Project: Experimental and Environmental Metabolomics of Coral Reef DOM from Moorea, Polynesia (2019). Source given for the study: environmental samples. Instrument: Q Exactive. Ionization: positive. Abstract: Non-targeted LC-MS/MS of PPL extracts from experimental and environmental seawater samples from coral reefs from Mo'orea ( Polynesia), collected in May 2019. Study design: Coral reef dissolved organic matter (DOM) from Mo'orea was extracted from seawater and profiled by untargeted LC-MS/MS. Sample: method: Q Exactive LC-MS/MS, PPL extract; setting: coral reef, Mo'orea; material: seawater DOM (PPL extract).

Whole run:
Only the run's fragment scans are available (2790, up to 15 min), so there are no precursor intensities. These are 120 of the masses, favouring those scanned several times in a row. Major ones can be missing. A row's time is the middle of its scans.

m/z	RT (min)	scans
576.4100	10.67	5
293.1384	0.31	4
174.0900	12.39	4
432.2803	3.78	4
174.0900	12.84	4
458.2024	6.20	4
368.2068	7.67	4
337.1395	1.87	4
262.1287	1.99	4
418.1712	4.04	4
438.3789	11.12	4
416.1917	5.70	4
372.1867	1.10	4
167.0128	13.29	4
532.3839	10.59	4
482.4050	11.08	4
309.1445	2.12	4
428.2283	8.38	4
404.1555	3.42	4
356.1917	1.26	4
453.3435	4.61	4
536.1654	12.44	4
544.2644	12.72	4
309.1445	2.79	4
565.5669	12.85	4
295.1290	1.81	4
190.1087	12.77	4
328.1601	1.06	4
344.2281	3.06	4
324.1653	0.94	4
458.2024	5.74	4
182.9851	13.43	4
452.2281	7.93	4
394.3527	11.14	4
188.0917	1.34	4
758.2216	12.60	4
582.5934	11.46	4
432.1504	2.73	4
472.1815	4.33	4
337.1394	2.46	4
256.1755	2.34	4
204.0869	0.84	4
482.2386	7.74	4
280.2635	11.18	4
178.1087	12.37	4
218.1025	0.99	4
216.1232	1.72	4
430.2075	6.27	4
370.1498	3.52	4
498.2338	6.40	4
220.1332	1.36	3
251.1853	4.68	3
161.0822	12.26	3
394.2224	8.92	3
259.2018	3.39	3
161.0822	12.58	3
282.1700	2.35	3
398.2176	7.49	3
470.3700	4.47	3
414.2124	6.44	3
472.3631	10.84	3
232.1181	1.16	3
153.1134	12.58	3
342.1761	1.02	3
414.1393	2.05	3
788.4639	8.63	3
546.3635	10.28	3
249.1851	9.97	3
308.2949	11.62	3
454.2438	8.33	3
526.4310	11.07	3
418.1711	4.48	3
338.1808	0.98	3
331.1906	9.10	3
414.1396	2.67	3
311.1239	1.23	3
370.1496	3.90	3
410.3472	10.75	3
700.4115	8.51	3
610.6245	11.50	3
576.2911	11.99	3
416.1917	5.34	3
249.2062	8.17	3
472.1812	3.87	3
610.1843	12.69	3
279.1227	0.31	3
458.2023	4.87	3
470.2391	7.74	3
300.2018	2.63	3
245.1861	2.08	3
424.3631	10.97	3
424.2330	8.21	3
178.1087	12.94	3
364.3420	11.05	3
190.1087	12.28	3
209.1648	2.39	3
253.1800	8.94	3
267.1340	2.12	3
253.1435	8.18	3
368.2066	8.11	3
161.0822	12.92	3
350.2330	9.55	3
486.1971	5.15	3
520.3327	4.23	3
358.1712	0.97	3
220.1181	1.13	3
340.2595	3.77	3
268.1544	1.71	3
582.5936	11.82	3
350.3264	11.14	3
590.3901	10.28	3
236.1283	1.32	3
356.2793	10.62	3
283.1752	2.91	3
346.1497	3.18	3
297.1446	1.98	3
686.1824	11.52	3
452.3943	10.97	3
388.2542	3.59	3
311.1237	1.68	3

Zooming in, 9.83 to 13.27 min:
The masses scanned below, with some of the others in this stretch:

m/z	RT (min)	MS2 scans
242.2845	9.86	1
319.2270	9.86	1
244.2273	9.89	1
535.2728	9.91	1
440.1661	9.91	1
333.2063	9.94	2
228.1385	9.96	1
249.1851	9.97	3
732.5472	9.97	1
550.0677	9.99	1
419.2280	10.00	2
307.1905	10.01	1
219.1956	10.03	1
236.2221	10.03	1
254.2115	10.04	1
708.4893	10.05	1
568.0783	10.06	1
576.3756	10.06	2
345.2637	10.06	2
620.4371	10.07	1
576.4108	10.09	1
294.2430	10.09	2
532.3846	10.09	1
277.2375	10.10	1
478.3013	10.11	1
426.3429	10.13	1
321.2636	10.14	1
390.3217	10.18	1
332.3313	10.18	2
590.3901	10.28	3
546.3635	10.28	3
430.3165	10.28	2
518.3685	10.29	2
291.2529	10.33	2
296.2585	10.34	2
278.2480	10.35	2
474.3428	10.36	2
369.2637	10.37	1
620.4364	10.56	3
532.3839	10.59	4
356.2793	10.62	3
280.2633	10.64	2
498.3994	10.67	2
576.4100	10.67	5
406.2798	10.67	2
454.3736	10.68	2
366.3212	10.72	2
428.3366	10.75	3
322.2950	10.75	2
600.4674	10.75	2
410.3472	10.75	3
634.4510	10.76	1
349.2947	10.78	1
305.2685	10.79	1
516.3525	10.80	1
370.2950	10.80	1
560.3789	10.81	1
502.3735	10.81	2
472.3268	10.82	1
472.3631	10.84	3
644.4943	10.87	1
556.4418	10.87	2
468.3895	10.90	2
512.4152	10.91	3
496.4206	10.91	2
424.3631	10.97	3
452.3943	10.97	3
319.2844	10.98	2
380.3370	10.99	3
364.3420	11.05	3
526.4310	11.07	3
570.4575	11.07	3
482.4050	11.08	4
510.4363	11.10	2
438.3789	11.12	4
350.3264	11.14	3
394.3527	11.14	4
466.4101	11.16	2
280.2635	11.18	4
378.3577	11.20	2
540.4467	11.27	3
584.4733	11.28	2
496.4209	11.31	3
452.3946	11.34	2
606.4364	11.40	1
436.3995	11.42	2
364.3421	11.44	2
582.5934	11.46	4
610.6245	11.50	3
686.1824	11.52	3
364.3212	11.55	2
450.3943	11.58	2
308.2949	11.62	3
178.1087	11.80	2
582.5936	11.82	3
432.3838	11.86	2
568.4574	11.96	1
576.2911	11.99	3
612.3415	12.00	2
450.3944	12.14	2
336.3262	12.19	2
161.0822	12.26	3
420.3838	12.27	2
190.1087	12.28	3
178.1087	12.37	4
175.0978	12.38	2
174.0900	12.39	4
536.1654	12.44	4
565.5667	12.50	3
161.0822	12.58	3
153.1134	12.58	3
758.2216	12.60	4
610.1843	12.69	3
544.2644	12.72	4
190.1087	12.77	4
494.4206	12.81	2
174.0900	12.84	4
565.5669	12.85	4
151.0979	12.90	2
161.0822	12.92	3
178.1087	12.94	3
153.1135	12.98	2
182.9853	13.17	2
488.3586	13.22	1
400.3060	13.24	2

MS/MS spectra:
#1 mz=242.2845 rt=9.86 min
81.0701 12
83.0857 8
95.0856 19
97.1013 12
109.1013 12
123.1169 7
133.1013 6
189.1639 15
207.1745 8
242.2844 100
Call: Ion formula probably C16H36N+.

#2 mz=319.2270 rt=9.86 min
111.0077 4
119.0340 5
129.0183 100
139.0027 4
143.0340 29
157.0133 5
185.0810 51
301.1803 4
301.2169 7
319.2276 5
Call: Ion formula C20H31O3+; adduct and structure open. A better scan would help confirm this. Much of the strong signal is not assigned to this ion.

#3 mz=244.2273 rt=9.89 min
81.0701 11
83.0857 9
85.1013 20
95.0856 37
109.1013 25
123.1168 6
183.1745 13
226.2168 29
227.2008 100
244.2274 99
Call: Tentatively N-lauroylethanolamine, CCCCCCCCCCCC(=O)NCCO or a related isomer (C14H29NO2, [M+H]+). (p = 0.52).
Peak assignments:
  81.0701 = C6H9+
  83.0857 = C6H11+
  85.1013 = C6H13+
  95.0856 = C7H11+
  109.1013 = C8H13+
  123.1168 = C9H15+
  183.1745 = C12H23O+ (C2H7NO lost)
  226.2168 = C14H28NO+ (H2O lost)
  227.2008 = C14H27O2+ (NH3 lost)
  244.2274 = precursor

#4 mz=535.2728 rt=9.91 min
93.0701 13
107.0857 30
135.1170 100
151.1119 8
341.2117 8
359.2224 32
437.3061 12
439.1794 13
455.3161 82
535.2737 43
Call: Losses from the precursor: SO3 to 455.3161. Tentative formulas, best first: C29H43O7S+ 0.84. Top candidate: [M+H]+ of C29H42O7S. Under C29H43O7S+: fragments: 455.3161 C29H43O4+, 439.1794 C22H31O7S+, 437.3061 C29H41O3+, 359.2224 C22H31O4+, 341.2117 C22H29O3+, 151.1119 C10H15O+, 135.1170 C10H15+, 107.0857 C8H11+, 93.0701 C7H9+.

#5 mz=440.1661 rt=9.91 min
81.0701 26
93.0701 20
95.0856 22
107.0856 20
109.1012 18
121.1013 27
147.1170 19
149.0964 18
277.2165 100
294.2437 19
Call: Ion formula probably C22H31ClNO4S+. (p = 0.53).
Ranked candidates for C22H30ClNO4S [M+H]+:
  Cc1cc(Cl)ccc1S(=O)(=O)NCC1C2CCC(CC2)C1C=CCCCC(=O)O, p=0.11
  none of these, p=0.89
Peak assignments:
  81.0701 = C6H9+
  93.0701 = C7H9+
  95.0856 = C7H11+
  107.0856 = C8H11+
  109.1012 = C8H13+
  121.1013 = C9H13+
  147.1170 = C11H15+
  149.0964 = C10H13O+
  277.2165 = C18H29O2+

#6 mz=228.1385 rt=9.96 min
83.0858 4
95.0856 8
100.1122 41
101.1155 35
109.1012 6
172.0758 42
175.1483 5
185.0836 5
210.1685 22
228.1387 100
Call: C15H18NO+; most likely C15H17NO as [M+H]+. No structure assigned.

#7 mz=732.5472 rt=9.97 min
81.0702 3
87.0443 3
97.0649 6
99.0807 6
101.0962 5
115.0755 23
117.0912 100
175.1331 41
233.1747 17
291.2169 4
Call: [M+NH4]+ of C36H74O13; best candidate, uncertain: PPG (12), CC(O)COC(C)COC(C)COC(C)COC(C)COC(C)COC(C)COC(C)COC(C)COC(C)COC(C)COC(C)CO. (p = 0.67).
Ranked candidates for C36H74O13 [M+NH4]+:
  PPG (12), CC(O)COC(C)COC(C)COC(C)COC(C)COC(C)COC(C)COC(C)COC(C)COC(C)COC(C)COC(C)CO, p=0.67
  OCCCOCCCOCCCOCCCOCCCOCCCOCCCOCCCOCCCOCCCOCCCOCCCO, p=0.05
  none of these, p=0.28
Peak assignments:
  97.0649 = C6H9O+
  99.0807 = C6H11O+
  101.0962 = C6H13O+
  115.0755 = C6H11O2+
  117.0912 = C6H13O2+
  175.1331 = C9H19O3+
  233.1747 = C12H25O4+

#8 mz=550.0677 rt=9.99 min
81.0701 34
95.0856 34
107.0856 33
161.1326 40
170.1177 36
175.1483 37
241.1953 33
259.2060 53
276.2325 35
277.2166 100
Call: Low-mass fragments fit 170.1177 C9H16NO2+, 161.1326 C12H17+, 107.0856 C8H11+, 95.0856 C7H11+, 81.0701 C6H9+.

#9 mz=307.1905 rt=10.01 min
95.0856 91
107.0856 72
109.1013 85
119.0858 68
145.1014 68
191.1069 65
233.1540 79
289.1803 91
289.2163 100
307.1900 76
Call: Ion formula C18H27O4+; adduct and structure open. (p = 0.99).
Peak assignments:
  95.0856 = C7H11+
  107.0856 = C8H11+
  109.1013 = C8H13+
  119.0858 = C9H11+
  145.1014 = C11H13+
  191.1069 = C12H15O2+
  233.1540 = C15H21O2+ (C3H6O2 lost)
  289.1803 = C18H25O3+ (H2O lost)
  307.1900 = precursor

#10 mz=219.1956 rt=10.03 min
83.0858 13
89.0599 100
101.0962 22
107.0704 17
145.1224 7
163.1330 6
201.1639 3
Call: Tentatively 1-[2-(2-butoxyethoxy)ethoxy]butane, CCCCOCCOCCOCCCC or a related isomer (C12H26O3, [M+H]+). (p = 0.51).
Peak assignments:
  83.0858 = C6H11+
  101.0962 = C6H13O+
  107.0704 = C4H11O3+
  145.1224 = C8H17O2+ (C4H10O lost)
  163.1330 = C8H19O3+ (C4H8 lost)

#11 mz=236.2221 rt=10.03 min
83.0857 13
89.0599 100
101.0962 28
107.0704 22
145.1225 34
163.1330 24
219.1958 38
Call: Comes out with scan 10, and the two masses fit one molecule, C12H26O3, as [M+H]+ there and [M+NH4]+ here. [M+NH4]+ of C12H26O3, probably 1-[2-(2-butoxyethoxy)ethoxy]butane, CCCCOCCOCCOCCCC. (p = 0.80).
Ranked candidates for C12H26O3 [M+NH4]+:
  1-[2-(2-butoxyethoxy)ethoxy]butane, CCCCOCCOCCOCCCC, p=0.80
  none of these, p=0.20
Peak assignments:
  83.0857 = C6H11+
  101.0962 = C6H13O+ (*CCOCCCC)
  107.0704 = C4H11O3+
  163.1330 = C8H19O3+ (*OCCOCCOCCCC)
  219.1958 = C12H27O3+ (NH3 lost)

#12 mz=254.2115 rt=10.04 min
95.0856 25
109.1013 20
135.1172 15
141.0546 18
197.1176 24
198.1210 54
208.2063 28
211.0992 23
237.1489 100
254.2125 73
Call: Ion formula C15H28NO2+; adduct and structure open.

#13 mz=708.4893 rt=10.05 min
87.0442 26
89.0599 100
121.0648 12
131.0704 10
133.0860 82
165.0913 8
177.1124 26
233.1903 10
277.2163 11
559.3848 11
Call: [M+NH4]+ of C36H66O12; best candidate, uncertain: Octoxynol-11, CC(C)(C)CC(C)(C)c1ccc(OCCOCCOCCOCCOCCOCCOCCOCCOCCOCCOCCO)cc1. (p = 0.57).
Ranked candidates for C36H66O12 [M+NH4]+:
  Octoxynol-11, CC(C)(C)CC(C)(C)c1ccc(OCCOCCOCCOCCOCCOCCOCCOCCOCCOCCOCCO)cc1, p=0.57
  CCCCCCCCc1ccc(OCCOCCOCCOCCOCCOCCOCCOCCOCCOCCOCCO)cc1, p=0.08
  none of these, p=0.35
Peak assignments:
  87.0442 = C4H7O2+
  89.0599 = C4H9O2+
  121.0648 = C8H9O+
  131.0704 = C6H11O3+
  133.0860 = C6H13O3+
  165.0913 = C10H13O2+
  177.1124 = C8H17O4+
  233.1903 = C16H25O+
  277.2163 = C18H29O2+
  559.3848 = C30H55O9+

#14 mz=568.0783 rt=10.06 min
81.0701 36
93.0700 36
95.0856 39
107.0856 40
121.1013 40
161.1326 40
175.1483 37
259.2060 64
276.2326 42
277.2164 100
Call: Low-mass fragments fit 161.1326 C12H17+, 121.1013 C9H13+, 107.0856 C8H11+, 95.0856 C7H11+, 93.0700 C7H9+, 81.0701 C6H9+.

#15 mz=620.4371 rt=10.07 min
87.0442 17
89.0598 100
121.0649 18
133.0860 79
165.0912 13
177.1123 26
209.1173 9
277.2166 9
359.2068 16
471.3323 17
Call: Tentatively CCCCCCCCc1ccc(OCCOCCOCCOCCOCCOCCOCCOCCOCCO)cc1 or a related isomer (C32H58O10, [M+NH4]+). (p = 0.51).
Peak assignments:
  87.0442 = C4H7O2+
  89.0598 = C4H9O2+
  121.0649 = C8H9O+
  133.0860 = C6H13O3+
  165.0912 = C10H13O2+
  177.1123 = C8H17O4+
  209.1173 = C12H17O3+
  277.2166 = C18H29O2+
  359.2068 = C18H31O7+
  471.3323 = C26H47O7+

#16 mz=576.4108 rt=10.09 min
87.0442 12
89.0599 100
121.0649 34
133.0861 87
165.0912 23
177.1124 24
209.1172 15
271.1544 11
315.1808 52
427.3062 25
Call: C30H58NO9+; most likely C30H54O9 as [M+NH4]+. No structure assigned. (p = 0.99).
Ranked candidates for C30H54O9 [M+NH4]+:
  Anapoe-X-114, CC(C)(C)CC(C)(C)c1ccc(OCCOCCOCCOCCOCCOCCOCCOCCO)cc1, p=0.13
  CCCCCCCCc1ccc(OCCOCCOCCOCCOCCOCCOCCOCCO)cc1, p=0.09
  none of these, p=0.78
Peak assignments:
  87.0442 = C4H7O2+
  89.0599 = C4H9O2+
  121.0649 = C8H9O+
  133.0861 = C6H13O3+
  165.0912 = C10H13O2+
  177.1124 = C8H17O4+
  209.1172 = C12H17O3+
  271.1544 = C14H23O5+
  315.1808 = C16H27O6+
  427.3062 = C24H43O6+

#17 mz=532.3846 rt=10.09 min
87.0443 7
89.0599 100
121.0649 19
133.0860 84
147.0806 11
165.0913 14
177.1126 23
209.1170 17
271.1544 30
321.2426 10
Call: Tentatively CC(C)(C)CC(C)(C)c1ccc(OCCOCCOCCOCCOCCOCCOCCO)cc1 or a related isomer (C28H50O8, [M+NH4]+). (p = 0.51).
Ranked candidates for C28H50O8 [M+NH4]+:
  CC(C)(C)CC(C)(C)c1ccc(OCCOCCOCCOCCOCCOCCOCCO)cc1, p=0.27
  CCCCCCCCc1ccc(OCCOCCOCCOCCOCCOCCOCCO)cc1, p=0.08
  none of these, p=0.65
Peak assignments:
  87.0443 = C4H7O2+
  121.0649 = C8H9O+
  147.0806 = C10H11O+
  165.0913 = C10H13O2+
  209.1170 = C12H17O3+
  271.1544 = C14H23O5+

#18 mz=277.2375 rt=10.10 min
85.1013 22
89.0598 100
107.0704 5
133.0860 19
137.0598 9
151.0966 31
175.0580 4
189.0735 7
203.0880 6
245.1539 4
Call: [M+H]+ of C15H32O4, probably 2-[2-(2-nonoxyethoxy)ethoxy]ethanol, CCCCCCCCCOCCOCCOCCO. (p = 0.71).
Ranked candidates for C15H32O4 [M+H]+:
  2-[2-(2-nonoxyethoxy)ethoxy]ethanol, CCCCCCCCCOCCOCCOCCO, p=0.71
  2-[2-[2-(2-methyloctoxy)ethoxy]ethoxy]ethanol, CCCCCCC(C)COCCOCCOCCO, p=0.03
  none of these, p=0.26
Peak assignments:
  85.1013 = C6H13+ (*CCCCCC)
  107.0704 = C4H11O3+ (*OCCOCCO)
  151.0966 = C6H15O4+ (*OCCOCCOCCO)

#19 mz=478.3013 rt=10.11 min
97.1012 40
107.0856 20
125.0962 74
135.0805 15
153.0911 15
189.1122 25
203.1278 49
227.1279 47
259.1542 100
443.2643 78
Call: Ion formula probably C23H44NO9+.
Peak assignments:
  97.1012 = C7H13+
  107.0856 = C8H11+
  125.0962 = C8H13O+
  135.0805 = C9H11O+
  153.0911 = C9H13O2+
  189.1122 = C9H17O4+
  203.1278 = C10H19O4+
  227.1279 = C12H19O4+
  259.1542 = C13H23O5+
  443.2643 = C23H39O8+ (H2O + NH3 lost)

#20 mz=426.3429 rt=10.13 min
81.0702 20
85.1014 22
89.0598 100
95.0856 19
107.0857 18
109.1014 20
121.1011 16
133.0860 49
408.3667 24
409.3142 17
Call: C21H48NO7+; most likely C21H44O7 as [M+NH4]+. No structure assigned. A better scan would help confirm this. (p = 0.91).
Ranked candidates for C21H44O7 [M+NH4]+:
  CCCCCCCCCOCCOCCOCCOCCOCCOCCO, p=0.16
  none of these, p=0.84
Peak assignments:
  81.0702 = C6H9+
  85.1014 = C6H13+
  89.0598 = C4H9O2+
  95.0856 = C7H11+
  107.0857 = C8H11+
  109.1014 = C8H13+
  121.1011 = C9H13+
  133.0860 = C6H13O3+

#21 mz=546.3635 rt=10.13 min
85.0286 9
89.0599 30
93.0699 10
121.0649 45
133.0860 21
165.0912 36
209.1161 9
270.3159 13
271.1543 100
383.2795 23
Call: C28H52NO9+; most likely C28H48O9 as [M+NH4]+. No structure assigned. (p = 0.84).
Peak assignments:
  85.0286 = C4H5O2+
  89.0599 = C4H9O2+
  93.0699 = C7H9+
  121.0649 = C8H9O+
  133.0860 = C6H13O3+
  165.0912 = C10H13O2+
  270.3159 = C18H40N+
  271.1543 = C14H23O5+
  383.2795 = C22H39O5+

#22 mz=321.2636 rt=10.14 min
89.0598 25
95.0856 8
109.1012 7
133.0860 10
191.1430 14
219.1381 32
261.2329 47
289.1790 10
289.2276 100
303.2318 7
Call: Low-mass fragments fit 133.0860 C6H13O3+, 109.1012 C8H13+, 95.0856 C7H11+, 89.0598 C4H9O2+.

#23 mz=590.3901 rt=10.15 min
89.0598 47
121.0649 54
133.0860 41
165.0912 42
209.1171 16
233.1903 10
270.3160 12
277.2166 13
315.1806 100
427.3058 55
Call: Ion formula probably C30H56NO10+. (p = 0.84).
Peak assignments:
  89.0598 = C4H9O2+
  121.0649 = C8H9O+
  133.0860 = C6H13O3+
  165.0912 = C10H13O2+
  209.1171 = C12H17O3+
  233.1903 = C16H25O+
  270.3160 = C18H40N+
  277.2166 = C18H29O2+
  315.1806 = C16H27O6+
  427.3058 = C24H43O6+

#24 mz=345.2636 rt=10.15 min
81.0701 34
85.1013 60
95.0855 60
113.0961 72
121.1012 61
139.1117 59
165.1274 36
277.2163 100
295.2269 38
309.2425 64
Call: A weak lead: FA 18:1;O3 methyl ester, C19H36O5, [M+H]+. (p = 0.54).
Peak assignments:
  81.0701 = C6H9+
  85.1013 = C6H13+
  95.0855 = C7H11+
  113.0961 = C7H13O+
  121.1012 = C9H13+
  139.1117 = C9H15O+
  165.1274 = C11H17O+
  277.2163 = C18H29O2+
  295.2269 = C18H31O3+
  309.2425 = C19H33O3+ (2 H2O lost)

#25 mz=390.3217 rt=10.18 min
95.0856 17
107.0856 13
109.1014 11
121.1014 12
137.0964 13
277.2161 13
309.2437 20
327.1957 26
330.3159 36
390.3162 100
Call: Low-mass fragments fit 137.0964 C9H13O+, 121.1014 C9H13+, 109.1014 C8H13+, 107.0856 C8H11+, 95.0856 C7H11+.

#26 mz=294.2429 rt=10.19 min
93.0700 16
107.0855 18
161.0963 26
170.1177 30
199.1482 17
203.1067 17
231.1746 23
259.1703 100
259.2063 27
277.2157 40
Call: Ion formula C18H32NO2+; adduct and structure open. (p = 0.99).
Peak assignments:
  93.0700 = C7H9+
  107.0855 = C8H11+
  161.0963 = C11H13O+
  170.1177 = C9H16NO2+
  199.1482 = C15H19+
  231.1746 = C16H23O+
  259.2063 = C18H27O+ (H2O + NH3 lost)
  277.2157 = C18H29O2+ (NH3 lost)

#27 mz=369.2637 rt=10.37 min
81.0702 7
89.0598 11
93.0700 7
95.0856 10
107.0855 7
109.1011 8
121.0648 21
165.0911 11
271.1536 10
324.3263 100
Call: Ion formula probably C21H37O5+.

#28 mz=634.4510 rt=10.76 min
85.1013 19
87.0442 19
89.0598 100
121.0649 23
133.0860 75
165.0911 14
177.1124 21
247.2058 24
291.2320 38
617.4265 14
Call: Neutral formula C33H60O10 ([M+NH4]+); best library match Nonoxynol-9, SMILES CCCCCCCCCc1ccc(OCCOCCOCCOCCOCCOCCOCCOCCOCCO)cc1.
Peak assignments:
  85.1013 = C6H13+ (*CCCCCC)
  87.0442 = C4H7O2+
  89.0598 = C4H9O2+ (*CCOCCO)
  121.0649 = C8H9O+
  133.0860 = C6H13O3+ (*CCOCCOCCO)
  165.0911 = C10H13O2+
  177.1124 = C8H17O4+ (*CCOCCOCCOCCO)
  247.2058 = C17H27O+ (*CCOc1ccc(CCCCCCCCC)cc1)
  291.2320 = C19H31O2+ (*CCOCCOc1ccc(CCCCCCCCC)cc1)
  617.4265 = C33H61O10+ (NH3 lost)

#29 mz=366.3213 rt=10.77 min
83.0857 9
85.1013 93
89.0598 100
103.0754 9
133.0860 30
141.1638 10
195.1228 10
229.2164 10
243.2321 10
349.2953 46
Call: C19H44NO5+; most likely C19H40O5 as [M+NH4]+. No structure assigned. (p = 0.99).
Peak assignments:
  83.0857 = C6H11+
  85.1013 = C6H13+
  103.0754 = C5H11O2+
  141.1638 = C10H21+
  195.1228 = C8H19O5+
  349.2953 = C19H41O5+ (NH3 lost)

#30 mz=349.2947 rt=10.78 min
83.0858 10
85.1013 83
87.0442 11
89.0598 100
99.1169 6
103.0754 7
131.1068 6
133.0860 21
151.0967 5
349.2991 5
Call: Appears at about the same time as scan 29, and together they fit one molecule, C19H40O5, as [M+NH4]+ there and [M+H]+ here. The ion is then C19H41O5+.
Peak assignments:
  83.0858 = C6H11+
  85.1013 = C6H13+
  87.0442 = C4H7O2+
  99.1169 = C7H15+
  103.0754 = C5H11O2+
  131.1068 = C7H15O2+
  151.0967 = C6H15O4+
  349.2991 = precursor

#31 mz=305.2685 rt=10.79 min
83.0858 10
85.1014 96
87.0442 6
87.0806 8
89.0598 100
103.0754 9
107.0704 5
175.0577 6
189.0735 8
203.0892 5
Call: C17H37O4+; most likely C17H36O4 as [M+H]+. No structure assigned. (p = 0.98). Likely class: Organooxygen compounds.
Ranked candidates for C17H36O4 [M+H]+:
  CCCCCCCCCCOCCOCCOCC(C)O (in silico), p=0.17
  CCCCCCCCCCOCCOCCOCCCO (in silico), p=0.03
  none of these, p=0.80
Peak assignments:
  83.0858 = C6H11+
  85.1014 = C6H13+
  87.0442 = C4H7O2+
  87.0806 = C5H11O+
  103.0754 = C5H11O2+
  107.0704 = C4H11O3+

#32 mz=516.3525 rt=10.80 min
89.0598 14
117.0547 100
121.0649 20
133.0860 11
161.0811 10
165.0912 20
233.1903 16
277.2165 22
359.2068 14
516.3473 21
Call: C27H50NO8+; most likely C27H46O8 as [M+NH4]+. No structure assigned. (p = 0.99).
Ranked candidates for C27H46O8 [M+NH4]+:
  COC(=O)COCCOCCOCCOCCOCCOc1ccc(C(C)(C)CC(C)(C)C)cc1 (in silico), p=0.23
  none of these, p=0.77
Peak assignments:
  117.0547 = C5H9O3+
  121.0649 = C8H9O+
  161.0811 = C7H13O4+
  165.0912 = C10H13O2+
  233.1903 = C16H25O+
  277.2165 = C18H29O2+
  359.2068 = C18H31O7+
  516.3473 = precursor

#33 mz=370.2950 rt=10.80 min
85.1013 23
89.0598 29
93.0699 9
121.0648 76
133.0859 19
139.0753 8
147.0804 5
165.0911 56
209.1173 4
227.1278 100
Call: C21H40NO4+; most likely C21H36O4 as [M+NH4]+. No structure assigned. (p = 0.99).
Ranked candidates for C21H36O4 [M+NH4]+:
  CCCCCCC(C)(C)c1ccc(OCCOCCOCCO)cc1, p=0.29
  none of these, p=0.71
Peak assignments:
  85.1013 = C6H13+
  93.0699 = C7H9+
  121.0648 = C8H9O+
  139.0753 = C8H11O2+
  147.0804 = C10H11O+
  165.0911 = C10H13O2+
  227.1278 = C12H19O4+

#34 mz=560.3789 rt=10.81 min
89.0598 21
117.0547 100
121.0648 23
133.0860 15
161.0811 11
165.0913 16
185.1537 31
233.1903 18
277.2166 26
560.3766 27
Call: C29H54NO9+; most likely C29H50O9 as [M+NH4]+. No structure assigned. (p = 0.97).
Ranked candidates for C29H50O9 [M+NH4]+:
  COC(=O)COCCOCCOCCOCCOCCOCCOc1ccc(C(C)(C)CC(C)(C)C)cc1 (in silico), p=0.22
  CCCCCCCCc1ccc(OCCOCCOCCOCCOCCOCCOCC(=O)OC)cc1, p=0.04
  none of these, p=0.74
Peak assignments:
  89.0598 = C4H9O2+
  117.0547 = C5H9O3+
  121.0648 = C8H9O+
  133.0860 = C6H13O3+
  161.0811 = C7H13O4+
  165.0913 = C10H13O2+
  185.1537 = C11H21O2+
  233.1903 = C16H25O+
  277.2166 = C18H29O2+
  560.3766 = precursor

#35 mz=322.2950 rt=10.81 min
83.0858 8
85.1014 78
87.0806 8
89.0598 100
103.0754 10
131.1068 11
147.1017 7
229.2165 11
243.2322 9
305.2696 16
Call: Comes out with scan 31, and the two masses fit one molecule, C17H36O4, as [M+H]+ there and [M+NH4]+ here. The ion is then C17H40NO4+.
Ranked candidates for C17H36O4 [M+NH4]+:
  CCCCCCCCCCOCCOCCOCC(C)O (in silico), p=0.16
  none of these, p=0.84
Peak assignments:
  83.0858 = C6H11+
  85.1014 = C6H13+
  87.0806 = C5H11O+
  103.0754 = C5H11O2+
  131.1068 = C7H15O2+
  147.1017 = C7H15O3+
  229.2165 = C14H29O2+
  243.2322 = C15H31O2+
  305.2696 = C17H37O4+ (NH3 lost)

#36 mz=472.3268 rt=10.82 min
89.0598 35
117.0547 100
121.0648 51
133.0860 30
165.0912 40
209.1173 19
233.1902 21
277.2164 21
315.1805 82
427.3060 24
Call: Ion formula probably C25H46NO7+. (p = 0.90). Likely class: Benzene and substituted derivatives.
Peak assignments:
  117.0547 = C5H9O3+
  121.0648 = C8H9O+
  165.0912 = C10H13O2+
  209.1173 = C12H17O3+
  233.1902 = C16H25O+
  277.2164 = C18H29O2+
  315.1805 = C16H27O6+
  427.3060 = C24H43O6+ (CH3NO lost)

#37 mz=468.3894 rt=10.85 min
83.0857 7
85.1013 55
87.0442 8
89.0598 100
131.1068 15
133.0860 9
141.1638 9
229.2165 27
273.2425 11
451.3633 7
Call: C24H54NO7+; most likely C24H50O7 as [M+NH4]+. No structure assigned. (p = 0.99).
Peak assignments:
  83.0857 = C6H11+
  85.1013 = C6H13+
  87.0442 = C4H7O2+
  131.1068 = C7H15O2+
  141.1638 = C10H21+
  229.2165 = C14H29O2+
  451.3633 = C24H51O7+ (NH3 lost)

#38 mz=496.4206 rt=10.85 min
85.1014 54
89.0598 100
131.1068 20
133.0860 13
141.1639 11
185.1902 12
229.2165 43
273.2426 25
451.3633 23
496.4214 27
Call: C26H58NO7+; most likely C26H54O7 as [M+NH4]+. No structure assigned. (p = 0.96).
Peak assignments:
  85.1014 = C6H13+
  131.1068 = C7H15O2+
  141.1639 = C10H21+
  185.1902 = C12H25O+
  229.2165 = C14H29O2+
  451.3633 = C24H51O7+ (C2H7N lost)
  496.4214 = precursor

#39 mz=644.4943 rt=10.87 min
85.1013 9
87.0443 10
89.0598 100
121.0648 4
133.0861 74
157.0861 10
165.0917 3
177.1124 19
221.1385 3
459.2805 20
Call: C32H70NO11+; most likely C32H66O11 as [M+NH4]+. No structure assigned. (p = 0.89).
Ranked candidates for C32H66O11 [M+NH4]+:
  CCCCCCCCCCCCOCCOCCOCCOCCOCCOCCOCCOCCOCCOCCO, p=0.37
  CC(C)CC(C)CC(CC(C)C)OCCOCCOCCOCCOCCOCCOCCOCCOCCOCCO, p=0.06
  CCCCCCCCCCC(C)OCCOCCOCCOCCOCCOCCOCCOCCOCCOCCO (in silico), p=0.04
  none of these, p=0.53
Peak assignments:
  85.1013 = C6H13+
  87.0443 = C4H7O2+
  89.0598 = C4H9O2+
  121.0648 = C8H9O+
  133.0861 = C6H13O3+
  157.0861 = C8H13O3+
  177.1124 = C8H17O4+
  459.2805 = C20H43O11+

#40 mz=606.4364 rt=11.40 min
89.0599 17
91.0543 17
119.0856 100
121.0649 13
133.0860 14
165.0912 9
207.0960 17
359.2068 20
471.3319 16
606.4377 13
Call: Tentative formulas, best first: C35H60NO7+ 0.88. Under C35H60NO7+: fragment formulas: 471.3319 C26H47O7+, 359.2068 C18H31O7+, 165.0912 C10H13O2+, 121.0649 C8H9O+, 119.0856 C9H11+, 91.0543 C7H7+.

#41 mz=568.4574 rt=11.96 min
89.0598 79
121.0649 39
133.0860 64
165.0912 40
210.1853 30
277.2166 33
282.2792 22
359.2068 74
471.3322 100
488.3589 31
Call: Ion formula probably C33H62NO6+. The call may need more than this one scan. (p = 0.69).
Peak assignments:
  121.0649 = C8H9O+
  165.0912 = C10H13O2+
  210.1853 = C13H24NO+
  277.2166 = C18H29O2+
  282.2792 = C18H36NO+

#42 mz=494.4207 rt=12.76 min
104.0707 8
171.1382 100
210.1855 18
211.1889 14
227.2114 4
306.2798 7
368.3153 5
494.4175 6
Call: Ion formula probably C30H56NO4+. (p = 0.80).
Peak assignments:
  104.0707 = C4H10NO2+
  171.1382 = C10H19O2+
  210.1855 = C13H24NO+
  306.2798 = C20H36NO+
  368.3153 = C22H42NO3+
  494.4175 = precursor

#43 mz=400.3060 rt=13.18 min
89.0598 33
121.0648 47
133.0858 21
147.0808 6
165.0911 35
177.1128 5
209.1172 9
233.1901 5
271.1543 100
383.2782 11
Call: [M+NH4]+ of C22H38O5, probably Triton X-45(n=4), CC(C)(C)CC(C)(C)c1ccc(OCCOCCOCCOCCO)cc1. (p = 0.79).
Ranked candidates for C22H38O5 [M+NH4]+:
  Triton X-45(n=4), CC(C)(C)CC(C)(C)c1ccc(OCCOCCOCCOCCO)cc1, p=0.79
  none of these, p=0.21
Peak assignments:
  121.0648 = C8H9O+
  147.0808 = C10H11O+
  165.0911 = C10H13O2+
  209.1172 = C12H17O3+
  271.1543 = C14H23O5+ (*c1ccc(OCCOCCOCCOCCO)cc1)
  383.2782 = C22H39O5+ (NH3 lost)

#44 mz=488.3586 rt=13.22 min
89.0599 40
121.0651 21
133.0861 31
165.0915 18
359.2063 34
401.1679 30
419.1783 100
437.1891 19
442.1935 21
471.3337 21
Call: Ion formula C26H50NO7+; adduct and structure open.

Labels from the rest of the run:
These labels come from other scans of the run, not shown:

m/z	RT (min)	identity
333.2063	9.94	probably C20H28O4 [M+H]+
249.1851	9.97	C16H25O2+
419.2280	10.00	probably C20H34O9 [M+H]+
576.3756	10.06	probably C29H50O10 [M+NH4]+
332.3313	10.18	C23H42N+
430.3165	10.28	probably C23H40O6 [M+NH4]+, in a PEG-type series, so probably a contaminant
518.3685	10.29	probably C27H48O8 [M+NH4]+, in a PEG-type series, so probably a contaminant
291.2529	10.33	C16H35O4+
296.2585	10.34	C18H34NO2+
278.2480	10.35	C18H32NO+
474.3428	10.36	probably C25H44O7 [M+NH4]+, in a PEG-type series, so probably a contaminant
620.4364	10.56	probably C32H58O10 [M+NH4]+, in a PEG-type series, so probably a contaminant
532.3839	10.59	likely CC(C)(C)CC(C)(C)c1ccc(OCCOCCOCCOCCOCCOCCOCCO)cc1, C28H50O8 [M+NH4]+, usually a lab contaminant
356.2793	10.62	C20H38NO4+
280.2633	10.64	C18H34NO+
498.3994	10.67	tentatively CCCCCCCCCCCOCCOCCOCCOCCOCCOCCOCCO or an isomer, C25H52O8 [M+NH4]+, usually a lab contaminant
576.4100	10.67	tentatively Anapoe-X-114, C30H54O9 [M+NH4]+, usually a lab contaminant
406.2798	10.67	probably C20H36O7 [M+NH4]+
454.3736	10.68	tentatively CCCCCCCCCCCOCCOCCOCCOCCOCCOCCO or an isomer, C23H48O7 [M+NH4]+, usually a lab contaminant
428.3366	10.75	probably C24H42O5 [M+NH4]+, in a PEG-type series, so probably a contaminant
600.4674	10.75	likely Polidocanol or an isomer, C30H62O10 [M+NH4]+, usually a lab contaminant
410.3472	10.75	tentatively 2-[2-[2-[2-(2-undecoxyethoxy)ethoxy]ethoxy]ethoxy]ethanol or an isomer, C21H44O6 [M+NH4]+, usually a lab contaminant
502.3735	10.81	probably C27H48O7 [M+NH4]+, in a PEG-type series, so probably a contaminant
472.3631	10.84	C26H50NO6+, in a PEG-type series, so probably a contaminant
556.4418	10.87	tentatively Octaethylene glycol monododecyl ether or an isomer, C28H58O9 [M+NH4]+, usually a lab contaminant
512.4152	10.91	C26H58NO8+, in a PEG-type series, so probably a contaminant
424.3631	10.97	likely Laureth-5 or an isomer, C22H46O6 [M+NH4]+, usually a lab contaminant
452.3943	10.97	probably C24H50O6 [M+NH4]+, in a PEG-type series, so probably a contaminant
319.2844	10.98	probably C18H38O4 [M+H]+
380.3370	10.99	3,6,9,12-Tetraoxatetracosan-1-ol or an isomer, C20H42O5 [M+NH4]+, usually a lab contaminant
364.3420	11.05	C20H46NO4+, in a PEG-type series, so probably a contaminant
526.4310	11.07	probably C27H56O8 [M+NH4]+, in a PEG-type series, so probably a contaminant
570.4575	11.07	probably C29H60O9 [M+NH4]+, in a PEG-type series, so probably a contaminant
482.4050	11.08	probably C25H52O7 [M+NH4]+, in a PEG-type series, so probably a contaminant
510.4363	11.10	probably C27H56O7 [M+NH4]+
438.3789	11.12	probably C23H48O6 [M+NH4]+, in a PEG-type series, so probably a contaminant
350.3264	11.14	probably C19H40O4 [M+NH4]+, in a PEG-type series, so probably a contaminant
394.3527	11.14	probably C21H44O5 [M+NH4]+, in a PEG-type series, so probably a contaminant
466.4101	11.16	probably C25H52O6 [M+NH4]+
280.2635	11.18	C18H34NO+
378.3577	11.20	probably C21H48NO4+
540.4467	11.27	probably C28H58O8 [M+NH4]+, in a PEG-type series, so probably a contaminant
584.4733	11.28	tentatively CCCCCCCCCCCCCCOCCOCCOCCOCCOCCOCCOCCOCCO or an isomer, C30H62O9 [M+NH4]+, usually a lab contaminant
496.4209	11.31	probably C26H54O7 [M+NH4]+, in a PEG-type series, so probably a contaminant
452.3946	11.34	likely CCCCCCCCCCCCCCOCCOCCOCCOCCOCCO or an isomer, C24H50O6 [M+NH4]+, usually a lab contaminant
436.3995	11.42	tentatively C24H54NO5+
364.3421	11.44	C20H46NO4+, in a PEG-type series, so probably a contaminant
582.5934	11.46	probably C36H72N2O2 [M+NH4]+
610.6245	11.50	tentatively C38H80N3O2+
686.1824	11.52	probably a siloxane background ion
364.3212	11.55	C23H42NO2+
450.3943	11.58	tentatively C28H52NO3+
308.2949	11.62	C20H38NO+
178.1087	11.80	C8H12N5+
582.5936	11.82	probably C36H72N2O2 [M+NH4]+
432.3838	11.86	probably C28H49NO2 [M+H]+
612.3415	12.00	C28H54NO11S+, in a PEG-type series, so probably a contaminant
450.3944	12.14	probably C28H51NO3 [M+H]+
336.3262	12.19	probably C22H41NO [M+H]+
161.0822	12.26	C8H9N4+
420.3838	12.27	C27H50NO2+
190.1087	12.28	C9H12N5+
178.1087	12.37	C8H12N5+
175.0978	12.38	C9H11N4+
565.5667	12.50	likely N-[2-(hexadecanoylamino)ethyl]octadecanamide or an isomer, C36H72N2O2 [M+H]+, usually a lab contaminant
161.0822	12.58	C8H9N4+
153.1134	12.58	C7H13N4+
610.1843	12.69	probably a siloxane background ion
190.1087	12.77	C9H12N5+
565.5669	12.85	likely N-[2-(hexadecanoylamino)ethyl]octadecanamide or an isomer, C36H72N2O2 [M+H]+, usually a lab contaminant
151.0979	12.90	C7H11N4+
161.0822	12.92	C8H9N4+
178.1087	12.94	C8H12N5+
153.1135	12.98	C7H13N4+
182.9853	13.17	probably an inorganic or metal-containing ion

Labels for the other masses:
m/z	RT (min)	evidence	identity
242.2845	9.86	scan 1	tentatively C16H36N+
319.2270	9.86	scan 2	probably C20H31O3+ (the spectrum may be mixed)
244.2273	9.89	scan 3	tentatively N-lauroylethanolamine or an isomer, C14H29NO2 [M+H]+
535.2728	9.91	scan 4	not assigned
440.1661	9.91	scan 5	tentatively C22H31ClNO4S+
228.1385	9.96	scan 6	probably C15H17NO [M+H]+
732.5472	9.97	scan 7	tentatively PPG (12), C36H74O13 [M+NH4]+, usually a lab contaminant
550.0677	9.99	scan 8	not assigned
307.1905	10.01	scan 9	C18H27O4+
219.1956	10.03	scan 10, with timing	probably [M+H]+ of the molecule that gives 236.2221 (likely 1-[2-(2-butoxyethoxy)ethoxy]butane), usually a lab contaminant
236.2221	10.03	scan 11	likely 1-[2-(2-butoxyethoxy)ethoxy]butane, C12H26O3 [M+NH4]+, usually a lab contaminant
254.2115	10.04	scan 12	probably C15H28NO2+
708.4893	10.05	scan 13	tentatively Octoxynol-11, C36H66O12 [M+NH4]+, usually a lab contaminant
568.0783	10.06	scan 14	not assigned
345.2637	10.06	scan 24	tentatively FA 18:1;O3 methyl ester, C19H36O5 [M+H]+
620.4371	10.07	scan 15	tentatively CCCCCCCCc1ccc(OCCOCCOCCOCCOCCOCCOCCOCCOCCO)cc1 or an isomer, C32H58O10 [M+NH4]+, usually a lab contaminant
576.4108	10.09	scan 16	probably C30H54O9 [M+NH4]+, in a PEG-type series, so probably a contaminant
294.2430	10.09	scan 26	C18H32NO2+
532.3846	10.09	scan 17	tentatively CC(C)(C)CC(C)(C)c1ccc(OCCOCCOCCOCCOCCOCCOCCO)cc1 or an isomer, C28H50O8 [M+NH4]+, usually a lab contaminant
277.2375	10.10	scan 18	likely 2-[2-(2-nonoxyethoxy)ethoxy]ethanol, C15H32O4 [M+H]+, usually a lab contaminant
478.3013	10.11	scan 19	tentatively C23H44NO9+
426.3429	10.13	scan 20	probably C21H44O7 [M+NH4]+
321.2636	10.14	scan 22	not assigned
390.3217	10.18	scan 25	not assigned
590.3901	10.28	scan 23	tentatively C30H56NO10+
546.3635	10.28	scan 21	probably C28H48O9 [M+NH4]+
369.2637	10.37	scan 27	tentatively C21H37O5+
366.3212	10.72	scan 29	probably C19H40O5 [M+NH4]+, in a PEG-type series, so probably a contaminant
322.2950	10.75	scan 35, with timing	probably [M+NH4]+ of the molecule that gives 305.2685 (C17H36O4)
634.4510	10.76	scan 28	putatively Nonoxynol-9, C33H60O10 [M+NH4]+, usually a lab contaminant
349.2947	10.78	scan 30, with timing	probably [M+H]+ of the molecule that gives 366.3212 (C19H40O5), in a PEG-type series, so probably a contaminant
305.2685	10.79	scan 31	probably C17H36O4 [M+H]+
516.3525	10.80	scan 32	probably C27H46O8 [M+NH4]+
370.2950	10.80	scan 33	probably C21H36O4 [M+NH4]+, in a PEG-type series, so probably a contaminant
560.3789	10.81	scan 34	probably C29H50O9 [M+NH4]+
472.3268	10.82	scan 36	tentatively C25H46NO7+
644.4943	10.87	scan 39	probably C32H66O11 [M+NH4]+, in a PEG-type series, so probably a contaminant
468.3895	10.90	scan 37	probably C24H50O7 [M+NH4]+, in a PEG-type series, so probably a contaminant
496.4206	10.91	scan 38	probably C26H54O7 [M+NH4]+, in a PEG-type series, so probably a contaminant
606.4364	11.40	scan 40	not assigned
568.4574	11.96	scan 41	tentatively C33H62NO6+
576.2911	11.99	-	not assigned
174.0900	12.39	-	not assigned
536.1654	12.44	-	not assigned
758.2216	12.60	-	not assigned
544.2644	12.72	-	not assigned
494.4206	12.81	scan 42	tentatively C30H56NO4+
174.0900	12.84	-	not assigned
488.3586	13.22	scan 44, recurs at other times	probably C26H50NO7+ (perhaps background, or a peak's tail)
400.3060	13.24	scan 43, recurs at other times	likely Triton X-45(n=4), C22H38O5 [M+NH4]+, usually a lab contaminant (perhaps background, or a peak's tail)

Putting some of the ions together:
- At 10.03 min, 2 masses probably come from one molecule, likely 1-[2-(2-butoxyethoxy)ethoxy]butane (C12H26O3), usually a lab contaminant: 236.2221 [M+NH4]+ and 219.1956 [M+H]+.
- At 10.72 min, 2 masses probably come from one molecule, C19H40O5, in a PEG-type series, so probably a contaminant: 366.3212 [M+NH4]+ and 349.2947 [M+H]+.
- At 10.79 min, 2 masses probably come from one molecule, C17H36O4: 305.2685 [M+H]+ and 322.2950 [M+NH4]+.